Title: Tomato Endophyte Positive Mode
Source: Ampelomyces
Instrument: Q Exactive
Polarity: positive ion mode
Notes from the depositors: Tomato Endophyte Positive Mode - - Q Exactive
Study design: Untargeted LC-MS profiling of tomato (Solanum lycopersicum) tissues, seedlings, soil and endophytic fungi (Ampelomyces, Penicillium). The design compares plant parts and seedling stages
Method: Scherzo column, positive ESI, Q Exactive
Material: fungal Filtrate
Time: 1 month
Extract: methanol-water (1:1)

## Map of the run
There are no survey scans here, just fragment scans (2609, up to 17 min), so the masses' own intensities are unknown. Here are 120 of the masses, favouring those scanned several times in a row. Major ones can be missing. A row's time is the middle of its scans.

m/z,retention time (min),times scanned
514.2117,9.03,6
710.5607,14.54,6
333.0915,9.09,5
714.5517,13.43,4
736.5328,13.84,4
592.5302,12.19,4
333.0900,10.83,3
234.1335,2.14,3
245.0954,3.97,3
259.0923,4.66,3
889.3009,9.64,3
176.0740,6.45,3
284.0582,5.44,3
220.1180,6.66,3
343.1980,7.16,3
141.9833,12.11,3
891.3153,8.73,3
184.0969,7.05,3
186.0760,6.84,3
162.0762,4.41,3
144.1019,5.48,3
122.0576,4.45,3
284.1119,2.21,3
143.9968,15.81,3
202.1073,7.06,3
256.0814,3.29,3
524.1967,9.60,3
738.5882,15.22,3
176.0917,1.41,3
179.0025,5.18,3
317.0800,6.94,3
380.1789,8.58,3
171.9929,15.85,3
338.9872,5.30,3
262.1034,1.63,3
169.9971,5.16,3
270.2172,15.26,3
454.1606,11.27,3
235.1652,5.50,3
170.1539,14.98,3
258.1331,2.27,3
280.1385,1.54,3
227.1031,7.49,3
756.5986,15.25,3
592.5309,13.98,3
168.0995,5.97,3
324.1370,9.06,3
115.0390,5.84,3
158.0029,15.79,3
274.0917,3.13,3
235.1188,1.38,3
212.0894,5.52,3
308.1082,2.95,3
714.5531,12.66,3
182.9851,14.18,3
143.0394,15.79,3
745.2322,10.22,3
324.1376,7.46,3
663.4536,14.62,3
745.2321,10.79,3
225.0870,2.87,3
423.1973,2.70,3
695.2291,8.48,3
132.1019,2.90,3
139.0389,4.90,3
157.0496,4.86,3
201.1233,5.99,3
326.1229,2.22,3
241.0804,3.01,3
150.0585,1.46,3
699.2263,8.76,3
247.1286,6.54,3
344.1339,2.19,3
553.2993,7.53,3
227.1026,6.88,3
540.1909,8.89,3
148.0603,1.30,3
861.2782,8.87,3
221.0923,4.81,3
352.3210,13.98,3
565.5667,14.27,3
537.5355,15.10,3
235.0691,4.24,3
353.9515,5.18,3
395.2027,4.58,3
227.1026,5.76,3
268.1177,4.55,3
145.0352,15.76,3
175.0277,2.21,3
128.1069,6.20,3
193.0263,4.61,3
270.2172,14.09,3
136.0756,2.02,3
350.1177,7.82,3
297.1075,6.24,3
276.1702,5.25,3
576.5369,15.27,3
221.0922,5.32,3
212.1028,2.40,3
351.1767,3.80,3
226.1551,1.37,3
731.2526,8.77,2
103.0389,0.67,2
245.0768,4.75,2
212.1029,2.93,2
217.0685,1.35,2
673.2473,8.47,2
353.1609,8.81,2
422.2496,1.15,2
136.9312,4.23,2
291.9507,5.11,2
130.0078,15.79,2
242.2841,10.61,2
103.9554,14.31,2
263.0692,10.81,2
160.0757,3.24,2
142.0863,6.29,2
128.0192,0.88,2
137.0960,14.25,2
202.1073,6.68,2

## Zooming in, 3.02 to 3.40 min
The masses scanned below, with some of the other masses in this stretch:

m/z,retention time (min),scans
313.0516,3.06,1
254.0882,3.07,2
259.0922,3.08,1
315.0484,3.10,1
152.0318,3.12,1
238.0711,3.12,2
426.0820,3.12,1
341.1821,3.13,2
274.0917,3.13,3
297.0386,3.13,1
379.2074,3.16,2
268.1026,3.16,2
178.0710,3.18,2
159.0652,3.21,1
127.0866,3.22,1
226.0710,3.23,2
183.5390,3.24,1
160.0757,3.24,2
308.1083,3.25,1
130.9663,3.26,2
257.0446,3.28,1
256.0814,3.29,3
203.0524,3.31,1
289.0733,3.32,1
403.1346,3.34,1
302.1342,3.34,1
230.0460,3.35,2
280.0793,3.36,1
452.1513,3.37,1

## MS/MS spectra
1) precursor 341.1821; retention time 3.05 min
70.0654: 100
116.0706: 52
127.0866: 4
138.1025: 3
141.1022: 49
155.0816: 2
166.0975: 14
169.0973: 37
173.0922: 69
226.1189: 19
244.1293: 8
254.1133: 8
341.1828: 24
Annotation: Likely formula C15H24N4O5 ([M+H]+, ion C15H25N4O5+). (p = 1.00). Class: Polypeptides.
Ranked candidates for C15H24N4O5 [M+H]+: 0.23 CC(NC(=O)C1CCCN1)C(=O)NCC(=O)N1CCCC1C(=O)O (in silico) | 0.77 none of these
Assigned peaks: 70.0654: C4H8N+ | 116.0706: C5H10NO2+ | 141.1022: C7H13N2O+ | 166.0975: C8H12N3O+ (C7H13NO4 lost) | 169.0973: C8H13N2O2+ (C7H12N2O3 lost) | 173.0922: C7H13N2O3+ (C8H12N2O2 lost) | 226.1189: C10H16N3O3+ (C5H9NO2 lost) | 244.1293: C10H18N3O4+ (C5H7NO lost) | 254.1133: C11H16N3O4+ (C4H9NO lost) | 341.1828: precursor

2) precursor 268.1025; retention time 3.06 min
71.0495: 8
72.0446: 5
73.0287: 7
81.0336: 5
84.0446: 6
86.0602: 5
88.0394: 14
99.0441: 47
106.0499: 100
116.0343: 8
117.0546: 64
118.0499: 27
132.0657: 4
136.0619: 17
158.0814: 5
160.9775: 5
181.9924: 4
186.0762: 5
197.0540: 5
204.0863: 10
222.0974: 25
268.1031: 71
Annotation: Composition C9H18NO8+; not identified further. (p = 1.00). Class: Carboxylic acids and derivatives.
Assigned peaks: 71.0495: C4H7O+ (C5H11NO7 lost) | 72.0446: C3H6NO+ (C6H12O7 lost) | 73.0287: C3H5O2+ (C6H13NO6 lost) | 81.0336: C5H5O+ | 84.0446: C4H6NO+ (C5H12O7 lost) | 86.0602: C4H8NO+ (C5H10O7 lost) | 88.0394: C3H6NO2+ (C6H12O6 lost) | 99.0441: C5H7O2+ (C4H11NO6 lost) | 106.0499: C3H8NO3+ (C6H10O5 lost) | 116.0343: C4H6NO3+ (C5H12O5 lost) | 117.0546: C5H9O3+ (C4H9NO5 lost) | 118.0499: C4H8NO3+ (C5H10O5 lost) | 132.0657: C5H10NO3+ (C4H8O5 lost) | 158.0814: C7H12NO3+ (C2H6O5 lost) | 181.9924: C3H4NO8+ (C6H14 lost) | 186.0762: C8H12NO4+ | 204.0863: C8H14NO5+ (CH2O2 + H2O lost) | 222.0974: C8H16NO6+ (CH2O2 lost) | 268.1031: precursor

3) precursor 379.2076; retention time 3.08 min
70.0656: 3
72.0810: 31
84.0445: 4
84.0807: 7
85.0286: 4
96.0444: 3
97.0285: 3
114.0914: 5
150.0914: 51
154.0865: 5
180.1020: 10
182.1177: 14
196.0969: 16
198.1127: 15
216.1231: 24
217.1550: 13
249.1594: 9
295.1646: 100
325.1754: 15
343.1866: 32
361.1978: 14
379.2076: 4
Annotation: Likely formula C16H30N2O8 ([M+H]+, ion C16H31N2O8+). (p = 0.98). Class: Carboxylic acids and derivatives.
Ranked candidates for C16H30N2O8 [M+H]+: 0.12 CC(C)C(NC(=O)C(NCC(=O)C(O)C(O)C(O)CO)C(C)C)C(=O)O (in silico) | 0.04 CC(C)C(NC(=O)C(NCC1(O)OC(CO)C(O)C1O)C(C)C)C(=O)O (in silico) | 0.84 none of these
Assigned peaks: 72.0810: C4H10N+ | 84.0445: C4H6NO+ | 84.0807: C5H10N+ | 114.0914: C6H12NO+ | 150.0914: C9H12NO+ | 154.0865: C8H12NO2+ | 180.1020: C10H14NO2+ | 182.1177: C10H16NO2+ (C6H15NO6 lost) | 196.0969: C10H14NO3+ | 198.1127: C10H16NO3+ (C6H15NO5 lost) | 216.1231: C10H18NO4+ (C6H13NO4 lost) | 217.1550: C10H21N2O3+ (C6H10O5 lost) | 249.1594: C14H21N2O2+ | 295.1646: C15H23N2O4+ | 325.1754: C16H25N2O5+ (3 H2O lost) | 343.1866: C16H27N2O6+ (2 H2O lost) | 361.1978: C16H29N2O7+ (H2O lost) | 379.2076: precursor

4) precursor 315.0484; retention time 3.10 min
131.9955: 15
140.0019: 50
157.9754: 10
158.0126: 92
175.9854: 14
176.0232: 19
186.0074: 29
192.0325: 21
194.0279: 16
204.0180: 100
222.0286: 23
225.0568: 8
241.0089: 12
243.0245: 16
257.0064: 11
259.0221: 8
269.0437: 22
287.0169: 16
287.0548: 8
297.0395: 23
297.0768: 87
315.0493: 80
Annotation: Neutral losses: C2H4 to 287.0169, CH2O2 to 269.0437.

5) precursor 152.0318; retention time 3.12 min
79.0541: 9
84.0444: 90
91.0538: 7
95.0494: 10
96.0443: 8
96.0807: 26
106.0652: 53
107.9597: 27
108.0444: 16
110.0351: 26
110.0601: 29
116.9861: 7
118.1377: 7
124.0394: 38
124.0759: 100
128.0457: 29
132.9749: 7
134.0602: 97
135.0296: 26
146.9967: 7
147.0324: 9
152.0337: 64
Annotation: Composition C7H6NO3+; not identified further.

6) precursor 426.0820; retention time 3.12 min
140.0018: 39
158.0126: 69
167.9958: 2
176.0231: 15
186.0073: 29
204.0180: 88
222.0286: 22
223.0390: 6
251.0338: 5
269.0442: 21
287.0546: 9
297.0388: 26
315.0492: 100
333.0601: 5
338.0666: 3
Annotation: Reads as metal adduct ion. (p = 0.50)

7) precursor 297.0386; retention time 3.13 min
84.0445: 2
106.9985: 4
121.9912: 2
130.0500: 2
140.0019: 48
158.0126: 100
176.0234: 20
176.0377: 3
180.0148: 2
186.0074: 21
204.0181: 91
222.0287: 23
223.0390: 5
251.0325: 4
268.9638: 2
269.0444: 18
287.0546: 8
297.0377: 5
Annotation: Reads as calcium adduct ion (CaC10H13N2O6+). (p = 0.70)

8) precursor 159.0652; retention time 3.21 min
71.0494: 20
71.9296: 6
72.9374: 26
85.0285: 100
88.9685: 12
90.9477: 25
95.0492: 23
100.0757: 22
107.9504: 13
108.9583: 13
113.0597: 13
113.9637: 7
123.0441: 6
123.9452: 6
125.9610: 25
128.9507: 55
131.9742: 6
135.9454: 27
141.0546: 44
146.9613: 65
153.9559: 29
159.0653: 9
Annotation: Reads as inorganic or metal-containing ion. This scan alone may not settle the call. (p = 0.78)

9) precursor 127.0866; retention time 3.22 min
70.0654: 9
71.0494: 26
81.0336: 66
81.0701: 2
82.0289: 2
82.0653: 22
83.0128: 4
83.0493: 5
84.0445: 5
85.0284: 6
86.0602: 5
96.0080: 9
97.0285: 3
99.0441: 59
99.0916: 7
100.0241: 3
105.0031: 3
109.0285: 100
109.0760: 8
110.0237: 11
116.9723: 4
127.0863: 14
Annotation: Composition C6H11N2O+; not identified further. Possibly formed in the source.

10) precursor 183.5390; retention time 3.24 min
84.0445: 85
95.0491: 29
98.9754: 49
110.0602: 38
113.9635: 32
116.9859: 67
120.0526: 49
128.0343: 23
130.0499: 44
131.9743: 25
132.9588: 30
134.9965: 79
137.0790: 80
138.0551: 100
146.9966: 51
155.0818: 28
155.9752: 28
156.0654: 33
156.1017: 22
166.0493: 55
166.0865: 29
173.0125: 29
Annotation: Unknown.

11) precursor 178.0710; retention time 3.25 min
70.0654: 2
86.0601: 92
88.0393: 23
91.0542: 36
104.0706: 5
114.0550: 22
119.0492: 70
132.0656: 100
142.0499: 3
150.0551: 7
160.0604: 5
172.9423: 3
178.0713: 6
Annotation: Likely formula C6H11NO5 ([M+H]+, ion C6H12NO5+). (p = 0.99). Class: Carboxylic acids and derivatives.
Ranked candidates for C6H11NO5 [M+H]+: 0.50 2-(carboxymethylamino)-3-hydroxybutanoic acid, CC(O)C(NCC(=O)O)C(=O)O | 0.04 N-(2-hydroxyethyl)iminodiacetic acid, O=C(O)CN(CCO)CC(=O)O | 0.46 none of these
Assigned peaks: 86.0601: C4H8NO+ (C2H4O4 lost) | 88.0393: C3H6NO2+ (C3H6O3 lost) | 104.0706: C4H10NO2+ (C2H2O3 lost) | 114.0550: C5H8NO2+ (CH2O2 + H2O lost) | 132.0656: C5H10NO3+ (CH2O2 lost) | 160.0604: C6H10NO4+ (H2O lost) | 178.0713: precursor

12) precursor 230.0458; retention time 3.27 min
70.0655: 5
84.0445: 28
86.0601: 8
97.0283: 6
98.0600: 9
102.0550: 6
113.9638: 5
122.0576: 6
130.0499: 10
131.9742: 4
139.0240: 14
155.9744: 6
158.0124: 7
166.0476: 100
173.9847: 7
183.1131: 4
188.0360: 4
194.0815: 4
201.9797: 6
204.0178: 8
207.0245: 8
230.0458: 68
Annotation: Likely formula C7H13NO4S ([M+Na]+, ion C7H13NNaO4S+). (p = 0.92). Class: Carboxylic acids and derivatives. This scan alone may not settle the call.
Ranked candidates for C7H13NO4S [M+Na]+: 0.40 N-Acetylmethionine sulfoxide, CC(=O)NC(CCS(C)=O)C(=O)O | 0.60 none of these
Assigned peaks: 70.0655: C4H8N+ (C3H5NaO4S lost) | 84.0445: C4H6NO+ (C3H7NaO3S lost) | 86.0601: C4H8NO+ (C3H5NaO3S lost) | 97.0283: C5H5O2+ | 98.0600: C5H8NO+ (C2H5NaO3S lost) | 102.0550: C4H8NO2+ (C3H5NaO2S lost) | 113.9638: C3NO2S+ | 122.0576: C5H9NNaO+ (C2H4O3S lost) | 130.0499: C5H8NO3+ (C2H5NaOS lost) | 131.9742: C3H2NO3S+ | 166.0476: C6H9NNaO3+ (CH4OS lost) | 188.0360: C5H11NNaO3S+ (C2H2O lost) | 230.0458: precursor

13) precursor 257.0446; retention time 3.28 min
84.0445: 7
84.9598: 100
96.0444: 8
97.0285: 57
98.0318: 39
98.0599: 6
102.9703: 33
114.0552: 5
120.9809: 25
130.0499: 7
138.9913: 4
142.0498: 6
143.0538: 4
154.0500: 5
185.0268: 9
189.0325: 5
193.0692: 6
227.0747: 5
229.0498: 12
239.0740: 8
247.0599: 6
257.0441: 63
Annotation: Neutral losses: CO to 229.0498. Small ions: 154.0500 C7H8NO3+, 142.0498 C6H8NO3+, 130.0499 C5H8NO3+, 98.0599 C5H8NO+, 96.0444 C5H6NO+, 84.0445 C4H6NO+.

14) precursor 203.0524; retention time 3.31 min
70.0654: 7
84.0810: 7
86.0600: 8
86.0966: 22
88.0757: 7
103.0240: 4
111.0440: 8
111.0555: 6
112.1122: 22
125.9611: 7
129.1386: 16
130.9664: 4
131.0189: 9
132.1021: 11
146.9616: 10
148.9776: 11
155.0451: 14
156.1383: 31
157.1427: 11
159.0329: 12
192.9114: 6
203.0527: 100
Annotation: Small ions: 155.0451 C6H7N2O3+, 111.0555 C5H7N2O+.

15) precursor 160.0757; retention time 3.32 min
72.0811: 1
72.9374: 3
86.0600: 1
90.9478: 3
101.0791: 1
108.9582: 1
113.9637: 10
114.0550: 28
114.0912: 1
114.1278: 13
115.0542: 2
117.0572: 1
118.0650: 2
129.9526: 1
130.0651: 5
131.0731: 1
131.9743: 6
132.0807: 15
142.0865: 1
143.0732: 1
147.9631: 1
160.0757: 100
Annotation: Likely formula C10H9NO ([M+H]+, ion C10H10NO+).

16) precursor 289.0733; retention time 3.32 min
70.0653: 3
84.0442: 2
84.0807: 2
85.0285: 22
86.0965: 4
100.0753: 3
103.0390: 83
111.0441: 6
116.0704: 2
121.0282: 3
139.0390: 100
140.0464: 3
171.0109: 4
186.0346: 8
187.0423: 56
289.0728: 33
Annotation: Formula candidates: C14H14N2O3P+ 0.21. Small ions: 139.0390 C7H7O3+, 111.0441 C6H7O2+, 103.0390 C4H7O3+, 85.0285 C4H5O2+.

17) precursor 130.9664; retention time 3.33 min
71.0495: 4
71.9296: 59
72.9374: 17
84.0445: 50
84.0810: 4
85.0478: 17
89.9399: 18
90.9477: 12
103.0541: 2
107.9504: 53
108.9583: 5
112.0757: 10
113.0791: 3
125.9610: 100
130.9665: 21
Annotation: Reads as iron adduct ion (FeC2H5NO2+). (p = 0.97)

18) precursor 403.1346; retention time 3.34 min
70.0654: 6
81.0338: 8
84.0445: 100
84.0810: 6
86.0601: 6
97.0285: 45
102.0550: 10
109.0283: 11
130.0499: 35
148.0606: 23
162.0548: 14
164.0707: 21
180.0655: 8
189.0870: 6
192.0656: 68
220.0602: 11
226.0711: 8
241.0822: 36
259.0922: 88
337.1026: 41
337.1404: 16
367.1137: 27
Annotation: Formula only (level 4): C16H22N2O10, [M+H]+.
Assigned peaks: 70.0654: C4H8N+ | 81.0338: C5H5O+ | 84.0445: C4H6NO+ | 84.0810: C5H10N+ | 86.0601: C4H8NO+ | 97.0285: C5H5O2+ | 102.0550: C4H8NO2+ | 109.0283: C6H5O2+ | 130.0499: C5H8NO3+ | 148.0606: C5H10NO4+ | 162.0548: C9H8NO2+ | 164.0707: C9H10NO2+ | 180.0655: C9H10NO3+ | 189.0870: C7H13N2O4+ | 192.0656: C10H10NO3+ | 220.0602: C11H10NO4+ (C5H13NO6 lost) | 226.0711: C10H12NO5+ (C6H11NO5 lost) | 241.0822: C10H13N2O5+ (C6H10O5 lost) | 259.0922: C10H15N2O6+ (C6H8O4 lost) | 337.1026: C15H17N2O7+ | 367.1137: C16H19N2O8+ (2 H2O lost)

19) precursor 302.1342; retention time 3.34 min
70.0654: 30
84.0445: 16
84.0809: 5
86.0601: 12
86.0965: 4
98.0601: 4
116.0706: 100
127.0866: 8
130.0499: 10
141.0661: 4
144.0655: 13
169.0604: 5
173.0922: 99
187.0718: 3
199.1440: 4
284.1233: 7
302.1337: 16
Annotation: Likely formula C12H19N3O6 ([M+H]+, ion C12H20N3O6+). (p = 0.98). Class: Carboxylic acids and derivatives.
Ranked candidates for C12H19N3O6 [M+H]+: 0.22 NC(CCC(=O)NCC(=O)N1CCCC1C(=O)O)C(=O)O (in silico) | 0.78 none of these
Assigned peaks: 70.0654: C4H8N+ | 84.0445: C4H6NO+ | 84.0809: C5H10N+ | 86.0601: C4H8NO+ | 86.0965: C5H12N+ | 98.0601: C5H8NO+ | 116.0706: C5H10NO2+ (C7H10N2O4 lost) | 127.0866: C6H11N2O+ (C6H9NO5 lost) | 130.0499: C5H8NO3+ (C7H12N2O3 lost) | 141.0661: C6H9N2O2+ (C6H11NO4 lost) | 144.0655: C6H10NO3+ (C6H10N2O3 lost) | 169.0604: C7H9N2O3+ (C5H11NO3 lost) | 173.0922: C7H13N2O3+ (C5H7NO3 lost) | 199.1440: C10H19N2O2+ (C2HNO4 lost) | 284.1233: C12H18N3O5+ (H2O lost) | 302.1337: precursor

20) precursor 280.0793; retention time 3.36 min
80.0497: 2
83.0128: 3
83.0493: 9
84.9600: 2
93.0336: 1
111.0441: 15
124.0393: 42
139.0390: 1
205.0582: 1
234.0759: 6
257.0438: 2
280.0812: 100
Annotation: Formula candidates: C6H19NO9P+ 0.54; C11H15NNaO6+ 0.11. If C6H19NO9P+: fragments: 124.0393 C6H6NO2+, 111.0441 C6H7O2+, 83.0493 C5H7O+, 83.0128 C4H3O2+.

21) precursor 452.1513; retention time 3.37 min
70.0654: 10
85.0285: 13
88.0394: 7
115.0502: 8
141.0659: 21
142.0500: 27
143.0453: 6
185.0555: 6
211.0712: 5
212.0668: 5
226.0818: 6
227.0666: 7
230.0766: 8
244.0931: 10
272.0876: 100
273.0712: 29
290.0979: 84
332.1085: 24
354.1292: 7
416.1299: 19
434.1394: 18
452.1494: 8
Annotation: Tentative composition C16H26N3O12+. (p = 0.89).
Assigned peaks: 70.0654: C4H8N+ | 85.0285: C4H5O2+ | 88.0394: C3H6NO2+ | 115.0502: C4H7N2O2+ | 141.0659: C6H9N2O2+ | 142.0500: C6H8NO3+ | 143.0453: C5H7N2O3+ | 185.0555: C7H9N2O4+ | 211.0712: C9H11N2O4+ | 212.0668: C8H10N3O4+ | 226.0818: C9H12N3O4+ | 227.0666: C9H11N2O5+ | 230.0766: C8H12N3O5+ | 244.0931: C9H14N3O5+ | 272.0876: C10H14N3O6+ (C6H12O6 lost) | 273.0712: C10H13N2O7+ (C6H13NO5 lost) | 290.0979: C10H16N3O7+ (C6H10O5 lost) | 332.1085: C12H18N3O8+ (C4H8O4 lost) | 354.1292: C15H20N3O7+ | 416.1299: C16H22N3O10+ (2 H2O lost) | 434.1394: C16H24N3O11+ (H2O lost) | 452.1494: precursor

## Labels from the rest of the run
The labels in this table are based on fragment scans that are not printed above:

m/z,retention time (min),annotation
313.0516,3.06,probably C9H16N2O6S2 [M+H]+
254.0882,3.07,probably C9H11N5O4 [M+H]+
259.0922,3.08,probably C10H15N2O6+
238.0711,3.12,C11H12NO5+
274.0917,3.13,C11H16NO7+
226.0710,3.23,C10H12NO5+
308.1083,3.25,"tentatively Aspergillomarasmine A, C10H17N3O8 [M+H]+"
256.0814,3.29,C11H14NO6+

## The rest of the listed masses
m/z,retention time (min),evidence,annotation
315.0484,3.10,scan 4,unknown
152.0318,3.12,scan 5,probably C7H6NO3+
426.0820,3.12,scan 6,probably a metal adduct ion
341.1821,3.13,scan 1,probably C15H24N4O5 [M+H]+
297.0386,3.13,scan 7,probably a calcium adduct ion
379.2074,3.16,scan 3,probably C16H30N2O8 [M+H]+
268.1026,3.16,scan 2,C9H18NO8+
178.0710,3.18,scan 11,probably C6H11NO5 [M+H]+
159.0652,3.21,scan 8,probably an inorganic or metal-containing ion
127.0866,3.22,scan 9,probably C6H11N2O+
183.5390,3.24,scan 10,unknown
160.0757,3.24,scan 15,probably C10H9NO [M+H]+
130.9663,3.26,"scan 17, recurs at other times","probably an iron adduct ion (perhaps background, or a peak's tail)"
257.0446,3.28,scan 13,unknown
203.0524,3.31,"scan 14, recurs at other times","unknown (perhaps background, or a peak's tail)"
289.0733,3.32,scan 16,unknown
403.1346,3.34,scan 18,probably C16H22N2O10 [M+H]+
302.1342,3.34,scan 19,probably C12H19N3O6 [M+H]+
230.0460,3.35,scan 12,probably C7H13NO4S [M+Na]+
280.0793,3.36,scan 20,unknown
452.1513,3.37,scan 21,tentatively C16H26N3O12+